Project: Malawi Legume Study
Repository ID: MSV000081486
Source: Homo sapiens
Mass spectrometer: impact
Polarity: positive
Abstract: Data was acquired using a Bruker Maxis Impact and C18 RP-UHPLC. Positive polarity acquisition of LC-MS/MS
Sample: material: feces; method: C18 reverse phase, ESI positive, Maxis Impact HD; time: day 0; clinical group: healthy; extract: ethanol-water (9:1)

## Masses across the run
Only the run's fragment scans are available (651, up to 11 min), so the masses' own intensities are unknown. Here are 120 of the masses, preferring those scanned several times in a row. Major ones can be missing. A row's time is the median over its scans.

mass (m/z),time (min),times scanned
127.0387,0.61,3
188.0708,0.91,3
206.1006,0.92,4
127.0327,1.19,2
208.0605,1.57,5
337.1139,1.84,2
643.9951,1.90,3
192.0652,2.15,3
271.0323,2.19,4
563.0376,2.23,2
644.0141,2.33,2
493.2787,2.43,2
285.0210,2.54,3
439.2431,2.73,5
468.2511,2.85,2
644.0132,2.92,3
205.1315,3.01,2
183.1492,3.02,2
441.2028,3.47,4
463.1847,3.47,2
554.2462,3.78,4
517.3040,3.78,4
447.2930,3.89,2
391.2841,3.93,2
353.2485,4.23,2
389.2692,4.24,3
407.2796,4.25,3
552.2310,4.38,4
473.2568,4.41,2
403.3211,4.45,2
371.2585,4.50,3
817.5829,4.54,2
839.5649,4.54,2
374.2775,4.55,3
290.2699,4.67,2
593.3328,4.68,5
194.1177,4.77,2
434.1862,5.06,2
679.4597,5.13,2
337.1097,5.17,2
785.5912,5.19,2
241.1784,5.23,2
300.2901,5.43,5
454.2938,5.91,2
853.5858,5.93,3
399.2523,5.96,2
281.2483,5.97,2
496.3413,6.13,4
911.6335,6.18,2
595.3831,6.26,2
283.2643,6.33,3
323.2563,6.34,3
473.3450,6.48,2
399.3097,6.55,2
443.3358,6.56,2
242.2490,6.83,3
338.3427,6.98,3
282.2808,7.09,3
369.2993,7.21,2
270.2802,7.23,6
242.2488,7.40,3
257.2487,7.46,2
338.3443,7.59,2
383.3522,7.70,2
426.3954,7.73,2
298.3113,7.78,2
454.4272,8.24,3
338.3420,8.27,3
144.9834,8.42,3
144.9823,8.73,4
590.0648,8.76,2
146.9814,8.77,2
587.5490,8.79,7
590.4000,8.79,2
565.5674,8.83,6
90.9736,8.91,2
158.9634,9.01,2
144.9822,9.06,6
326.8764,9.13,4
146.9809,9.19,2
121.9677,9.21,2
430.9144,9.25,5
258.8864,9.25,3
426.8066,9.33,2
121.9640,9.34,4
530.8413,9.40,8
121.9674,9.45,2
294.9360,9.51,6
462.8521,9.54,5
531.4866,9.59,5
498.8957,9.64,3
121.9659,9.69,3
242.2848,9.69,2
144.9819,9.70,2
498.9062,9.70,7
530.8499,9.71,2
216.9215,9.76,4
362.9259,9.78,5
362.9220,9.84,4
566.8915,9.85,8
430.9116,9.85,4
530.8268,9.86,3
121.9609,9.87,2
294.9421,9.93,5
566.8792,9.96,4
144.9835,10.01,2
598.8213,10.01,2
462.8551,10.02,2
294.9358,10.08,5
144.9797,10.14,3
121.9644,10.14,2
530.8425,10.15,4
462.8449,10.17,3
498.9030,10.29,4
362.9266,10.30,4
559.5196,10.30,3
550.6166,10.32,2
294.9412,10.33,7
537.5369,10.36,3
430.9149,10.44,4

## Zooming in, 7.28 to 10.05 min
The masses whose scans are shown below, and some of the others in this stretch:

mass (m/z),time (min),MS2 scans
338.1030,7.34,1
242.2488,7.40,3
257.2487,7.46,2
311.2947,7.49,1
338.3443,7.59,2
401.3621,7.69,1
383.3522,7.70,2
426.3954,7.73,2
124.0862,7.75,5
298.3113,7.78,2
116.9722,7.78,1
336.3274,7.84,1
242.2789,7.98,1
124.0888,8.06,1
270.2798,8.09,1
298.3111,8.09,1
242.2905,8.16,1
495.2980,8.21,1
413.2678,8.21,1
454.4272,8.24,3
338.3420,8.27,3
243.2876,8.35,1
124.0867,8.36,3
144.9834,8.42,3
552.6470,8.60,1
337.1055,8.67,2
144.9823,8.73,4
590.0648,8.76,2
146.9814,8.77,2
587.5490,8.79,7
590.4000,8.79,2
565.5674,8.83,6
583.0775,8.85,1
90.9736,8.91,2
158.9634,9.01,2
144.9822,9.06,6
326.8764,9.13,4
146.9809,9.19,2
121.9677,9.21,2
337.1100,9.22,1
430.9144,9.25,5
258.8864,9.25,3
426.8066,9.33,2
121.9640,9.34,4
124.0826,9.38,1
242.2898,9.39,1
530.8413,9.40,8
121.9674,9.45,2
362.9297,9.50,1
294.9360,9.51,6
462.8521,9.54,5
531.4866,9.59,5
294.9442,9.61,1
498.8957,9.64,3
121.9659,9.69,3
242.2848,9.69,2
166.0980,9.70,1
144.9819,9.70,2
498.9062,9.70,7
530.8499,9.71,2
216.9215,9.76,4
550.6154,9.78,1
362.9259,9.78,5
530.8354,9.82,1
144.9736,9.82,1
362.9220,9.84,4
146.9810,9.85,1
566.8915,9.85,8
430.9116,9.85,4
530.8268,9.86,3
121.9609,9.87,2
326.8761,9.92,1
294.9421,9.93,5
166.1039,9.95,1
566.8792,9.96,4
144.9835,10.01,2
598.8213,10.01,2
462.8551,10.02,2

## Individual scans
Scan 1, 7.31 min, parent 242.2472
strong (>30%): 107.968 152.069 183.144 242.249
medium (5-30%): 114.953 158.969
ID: Best ion formula, uncertain: C15H32NO+. This scan alone may not settle the call.

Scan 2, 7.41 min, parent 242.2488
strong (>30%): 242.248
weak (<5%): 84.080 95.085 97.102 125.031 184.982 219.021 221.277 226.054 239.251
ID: Best ion formula, uncertain: C15H32NO+. This scan alone may not settle the call.

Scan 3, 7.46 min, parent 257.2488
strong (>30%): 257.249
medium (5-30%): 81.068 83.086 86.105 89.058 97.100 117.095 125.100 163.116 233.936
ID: Composition C16H33O2+; not identified further. This scan alone may not settle the call.

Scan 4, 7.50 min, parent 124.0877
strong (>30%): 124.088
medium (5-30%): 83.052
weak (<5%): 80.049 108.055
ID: Likely formula C6H9N3 ([M+H]+, ion C6H10N3+). Estimated probability 0.88.
Candidates for C6H9N3 [M+H]+, with the chance of each: 1-prop-2-enyl-2H-triazine, C=CCN1C=CC=NN1 (0.07) | N-cyclopropyl-1H-pyrazol-5-amine, c1cc(NC2CC2)[nH]n1 (0.04) | other (0.89)
Fragment ions: m/z 80.049 C5H6N+ (loss of CH4N2) | m/z 108.055 C5H6N3+ (loss of CH4) | m/z 124.088 C6H10N3+ (precursor)

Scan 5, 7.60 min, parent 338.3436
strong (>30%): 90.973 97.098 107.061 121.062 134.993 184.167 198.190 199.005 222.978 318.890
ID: Best ion formula, uncertain: C22H44NO+. This scan alone may not settle the call.

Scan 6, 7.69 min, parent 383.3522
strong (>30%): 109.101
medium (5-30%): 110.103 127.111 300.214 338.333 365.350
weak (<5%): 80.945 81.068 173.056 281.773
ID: Composition C24H47O3+; not identified further. This scan alone may not settle the call. Estimated probability 0.96.
Fragment ions: m/z 109.101 C8H13+ | m/z 127.111 C8H15O+

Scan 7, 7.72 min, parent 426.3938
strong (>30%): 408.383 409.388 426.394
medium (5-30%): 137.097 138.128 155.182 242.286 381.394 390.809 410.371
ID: Best ion formula, uncertain: C26H52NO3+. Estimated probability 0.83.
Fragment ions: m/z 137.097 C9H13O+ | m/z 138.128 C9H16N+ | m/z 242.286 C16H36N+ | m/z 408.383 C26H50NO2+ (loss of H2O) | m/z 426.394 C26H52NO3+ (precursor)

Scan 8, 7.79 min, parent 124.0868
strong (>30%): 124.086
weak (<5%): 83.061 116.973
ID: Best ion formula, uncertain: C6H10N3+. This scan alone may not settle the call.

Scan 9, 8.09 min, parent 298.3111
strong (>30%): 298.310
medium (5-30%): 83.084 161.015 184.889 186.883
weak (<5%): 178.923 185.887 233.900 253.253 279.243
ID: Best ion formula, uncertain: C19H40NO+.

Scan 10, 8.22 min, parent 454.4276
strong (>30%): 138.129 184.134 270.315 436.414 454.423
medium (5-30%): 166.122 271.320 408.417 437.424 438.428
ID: Tentatively 10-(octadecylamino)-10-oxodecanoic acid, CCCCCCCCCCCCCCCCCCNC(=O)CCCCCCCCC(=O)O or a related isomer (C28H55NO3, [M+H]+). Estimated probability 0.63. Class: Fatty Acyls.
Fragment ions: m/z 138.129 C9H16N+ | m/z 166.122 C10H16NO+ | m/z 184.134 C10H18NO2+ | m/z 270.315 C18H40N+ | m/z 408.417 C27H54NO+ (loss of CH2O2) | m/z 436.414 C28H54NO2+ (loss of H2O) | m/z 454.423 C28H56NO3+ (precursor)

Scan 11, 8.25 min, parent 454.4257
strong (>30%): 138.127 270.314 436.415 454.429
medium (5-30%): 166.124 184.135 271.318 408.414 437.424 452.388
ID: Composition C28H56NO3+; not identified further. This scan alone may not settle the call. Estimated probability 0.94.
Candidates for C28H55NO3 [M+H]+, with the chance of each: 10-(octadecylamino)-10-oxodecanoic acid, CCCCCCCCCCCCCCCCCCNC(=O)CCCCCCCCC(=O)O (0.12) | other (0.88)
Fragment ions: m/z 138.127 C9H16N+ | m/z 166.124 C10H16NO+ | m/z 184.135 C10H18NO2+ | m/z 270.314 C18H40N+ | m/z 436.415 C28H54NO2+ (loss of H2O) | m/z 454.429 C28H56NO3+ (precursor)

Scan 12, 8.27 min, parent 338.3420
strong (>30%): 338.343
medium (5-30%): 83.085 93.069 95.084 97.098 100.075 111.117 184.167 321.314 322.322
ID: Composition C22H44NO+; not identified further.

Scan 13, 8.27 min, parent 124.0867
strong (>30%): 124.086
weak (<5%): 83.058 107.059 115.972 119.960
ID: Composition C6H10N3+; not identified further.

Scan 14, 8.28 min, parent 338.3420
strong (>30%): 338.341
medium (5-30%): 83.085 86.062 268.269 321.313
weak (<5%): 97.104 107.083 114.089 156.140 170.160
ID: A weak lead: FA 22:1 amide, C22H43NO, [M+H]+.

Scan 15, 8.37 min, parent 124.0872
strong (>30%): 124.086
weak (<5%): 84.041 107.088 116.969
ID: Best ion formula, uncertain: C6H10N3+.

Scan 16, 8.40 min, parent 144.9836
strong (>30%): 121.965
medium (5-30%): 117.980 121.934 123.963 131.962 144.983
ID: Best ion formula, uncertain: C5H2N2NaS+. This scan alone may not settle the call. Much of the strong signal is not assigned to this ion.

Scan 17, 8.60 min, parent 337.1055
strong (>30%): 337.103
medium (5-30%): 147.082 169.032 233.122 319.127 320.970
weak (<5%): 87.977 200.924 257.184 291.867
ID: Best ion formula, uncertain: C18H18NaO5+. This scan alone may not settle the call.

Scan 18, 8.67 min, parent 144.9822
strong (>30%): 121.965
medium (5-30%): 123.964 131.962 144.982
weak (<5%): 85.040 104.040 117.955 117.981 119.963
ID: Likely inorganic or metal-containing ion. Estimated probability 0.80.

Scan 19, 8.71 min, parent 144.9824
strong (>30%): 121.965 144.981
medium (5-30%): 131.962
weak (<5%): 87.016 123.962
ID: Likely inorganic or metal-containing ion. Estimated probability 0.80.

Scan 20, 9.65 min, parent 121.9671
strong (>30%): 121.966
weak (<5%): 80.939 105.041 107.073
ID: Likely inorganic or metal-containing ion. This scan alone may not settle the call. Estimated probability 0.51.

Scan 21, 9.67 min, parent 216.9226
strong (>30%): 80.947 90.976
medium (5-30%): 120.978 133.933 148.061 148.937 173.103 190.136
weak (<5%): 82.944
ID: Likely salt cluster ion: C2H2O4ClNa4+. Estimated probability 0.97.

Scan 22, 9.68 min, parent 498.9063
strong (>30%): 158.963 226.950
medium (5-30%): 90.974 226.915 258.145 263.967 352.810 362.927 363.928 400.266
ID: Likely inorganic or metal-containing ion. This scan alone may not settle the call. Estimated probability 0.75.

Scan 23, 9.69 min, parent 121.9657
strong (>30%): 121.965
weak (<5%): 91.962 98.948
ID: Likely inorganic or metal-containing ion. Estimated probability 0.80.

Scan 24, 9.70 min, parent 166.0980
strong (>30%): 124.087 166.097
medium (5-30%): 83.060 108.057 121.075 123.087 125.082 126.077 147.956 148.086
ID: Best ion formula, uncertain: C8H12N3O+. This scan alone may not settle the call. Estimated probability 0.63.
Fragment ions: m/z 83.060 C4H7N2+ (loss of C4H5NO) | m/z 121.075 C7H9N2+ (loss of CH3NO) | m/z 124.087 C6H10N3+ (loss of C2H2O) | m/z 166.097 C8H12N3O+ (precursor)

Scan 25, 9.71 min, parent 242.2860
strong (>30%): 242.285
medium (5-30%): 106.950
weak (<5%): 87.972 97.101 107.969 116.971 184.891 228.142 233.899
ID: Composition C16H36N+; not identified further. This scan alone may not settle the call.

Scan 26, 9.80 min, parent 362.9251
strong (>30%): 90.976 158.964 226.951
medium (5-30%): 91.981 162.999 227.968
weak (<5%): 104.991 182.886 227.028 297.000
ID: Likely salt cluster ion. Estimated probability 0.80.

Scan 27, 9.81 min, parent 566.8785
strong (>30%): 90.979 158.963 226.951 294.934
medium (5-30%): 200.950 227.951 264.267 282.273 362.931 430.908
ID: Likely inorganic or metal-containing ion. This scan alone may not settle the call. Estimated probability 0.74.

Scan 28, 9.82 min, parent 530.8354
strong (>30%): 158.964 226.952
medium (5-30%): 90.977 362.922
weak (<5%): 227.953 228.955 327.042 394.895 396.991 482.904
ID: Likely inorganic or metal-containing ion. Estimated probability 0.80.

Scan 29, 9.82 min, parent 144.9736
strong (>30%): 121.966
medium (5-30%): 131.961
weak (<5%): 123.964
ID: Likely inorganic or metal-containing ion. Estimated probability 0.80.

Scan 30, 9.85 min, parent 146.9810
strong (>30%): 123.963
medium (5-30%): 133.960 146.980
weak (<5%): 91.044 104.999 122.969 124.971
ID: Likely inorganic or metal-containing ion. Estimated probability 0.80.

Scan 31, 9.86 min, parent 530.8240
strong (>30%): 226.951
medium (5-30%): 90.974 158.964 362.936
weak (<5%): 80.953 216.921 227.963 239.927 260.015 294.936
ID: Likely inorganic or metal-containing ion. Estimated probability 0.80.

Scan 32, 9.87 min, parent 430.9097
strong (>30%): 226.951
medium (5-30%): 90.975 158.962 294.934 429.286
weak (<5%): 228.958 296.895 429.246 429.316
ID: Likely salt cluster ion. Estimated probability 0.80.

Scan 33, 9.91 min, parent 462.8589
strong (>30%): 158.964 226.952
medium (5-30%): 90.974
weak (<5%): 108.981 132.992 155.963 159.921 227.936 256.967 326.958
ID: Likely inorganic or metal-containing ion. This scan alone may not settle the call. Estimated probability 0.55.

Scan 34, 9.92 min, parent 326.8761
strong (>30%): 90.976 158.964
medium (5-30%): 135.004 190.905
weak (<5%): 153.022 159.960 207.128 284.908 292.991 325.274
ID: Likely inorganic or metal-containing ion. Estimated probability 0.80.

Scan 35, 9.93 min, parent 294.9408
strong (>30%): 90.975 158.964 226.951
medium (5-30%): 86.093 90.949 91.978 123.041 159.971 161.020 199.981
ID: Likely salt cluster ion. Estimated probability 0.97.

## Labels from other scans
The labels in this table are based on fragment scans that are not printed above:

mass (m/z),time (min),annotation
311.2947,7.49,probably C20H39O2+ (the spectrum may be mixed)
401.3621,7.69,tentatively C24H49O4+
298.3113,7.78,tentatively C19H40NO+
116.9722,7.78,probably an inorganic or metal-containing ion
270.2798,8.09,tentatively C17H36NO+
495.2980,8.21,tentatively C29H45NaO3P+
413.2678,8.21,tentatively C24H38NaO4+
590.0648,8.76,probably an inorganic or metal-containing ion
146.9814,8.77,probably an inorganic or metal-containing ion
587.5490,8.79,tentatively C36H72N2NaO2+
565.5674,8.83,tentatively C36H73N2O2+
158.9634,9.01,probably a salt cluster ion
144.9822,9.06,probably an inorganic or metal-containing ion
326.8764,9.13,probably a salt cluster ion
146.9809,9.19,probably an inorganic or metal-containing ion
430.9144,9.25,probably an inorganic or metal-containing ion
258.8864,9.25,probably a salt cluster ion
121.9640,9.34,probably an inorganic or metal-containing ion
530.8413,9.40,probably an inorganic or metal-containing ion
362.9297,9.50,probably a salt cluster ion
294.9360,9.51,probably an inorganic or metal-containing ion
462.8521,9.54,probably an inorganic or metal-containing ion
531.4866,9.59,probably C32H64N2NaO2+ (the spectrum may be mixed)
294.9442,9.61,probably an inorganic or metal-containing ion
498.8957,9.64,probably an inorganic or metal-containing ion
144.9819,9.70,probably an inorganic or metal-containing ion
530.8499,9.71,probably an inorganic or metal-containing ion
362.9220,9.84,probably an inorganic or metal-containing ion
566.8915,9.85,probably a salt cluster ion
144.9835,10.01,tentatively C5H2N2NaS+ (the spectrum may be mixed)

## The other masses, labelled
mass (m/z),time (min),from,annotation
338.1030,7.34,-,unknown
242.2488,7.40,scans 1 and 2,tentatively C15H32NO+
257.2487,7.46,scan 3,probably C16H33O2+
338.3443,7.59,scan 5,tentatively C22H44NO+
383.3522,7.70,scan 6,probably C24H47O3+
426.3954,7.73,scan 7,tentatively C26H52NO3+
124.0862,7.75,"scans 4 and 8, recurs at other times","probably C6H9N3 [M+H]+ (perhaps background, or a peak's tail)"
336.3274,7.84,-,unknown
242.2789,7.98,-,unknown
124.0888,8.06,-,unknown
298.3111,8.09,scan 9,tentatively C19H40NO+
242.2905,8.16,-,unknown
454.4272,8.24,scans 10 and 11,"tentatively 10-(octadecylamino)-10-oxodecanoic acid or an isomer, C28H55NO3 [M+H]+, usually a lab contaminant"
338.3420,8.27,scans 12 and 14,"tentatively FA 22:1 amide, C22H43NO [M+H]+, usually a lab contaminant"
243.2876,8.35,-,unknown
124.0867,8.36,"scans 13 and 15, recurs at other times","probably C6H10N3+ (perhaps background, or a peak's tail)"
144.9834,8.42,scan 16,tentatively C5H2N2NaS+ (the spectrum may be mixed)
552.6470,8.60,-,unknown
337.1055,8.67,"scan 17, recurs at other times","tentatively C18H18NaO5+ (perhaps background, or a peak's tail)"
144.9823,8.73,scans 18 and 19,probably an inorganic or metal-containing ion
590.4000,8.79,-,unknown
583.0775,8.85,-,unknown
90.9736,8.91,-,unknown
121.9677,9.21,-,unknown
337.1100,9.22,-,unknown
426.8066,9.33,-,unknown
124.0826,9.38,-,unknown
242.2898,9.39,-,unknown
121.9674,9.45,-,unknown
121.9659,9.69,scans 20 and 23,probably an inorganic or metal-containing ion
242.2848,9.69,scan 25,probably C16H36N+
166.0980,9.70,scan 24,tentatively C8H12N3O+
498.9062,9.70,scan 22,probably an inorganic or metal-containing ion
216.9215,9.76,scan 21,probably a salt cluster ion
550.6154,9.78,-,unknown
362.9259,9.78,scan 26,probably a salt cluster ion
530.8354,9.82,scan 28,probably an inorganic or metal-containing ion
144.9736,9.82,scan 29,probably an inorganic or metal-containing ion
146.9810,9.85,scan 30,probably an inorganic or metal-containing ion
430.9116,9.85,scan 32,probably a salt cluster ion
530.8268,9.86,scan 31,probably an inorganic or metal-containing ion
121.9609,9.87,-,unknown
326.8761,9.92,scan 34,probably an inorganic or metal-containing ion
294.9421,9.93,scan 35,probably a salt cluster ion
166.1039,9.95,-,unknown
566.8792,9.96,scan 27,probably an inorganic or metal-containing ion
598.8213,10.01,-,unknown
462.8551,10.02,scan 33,probably an inorganic or metal-containing ion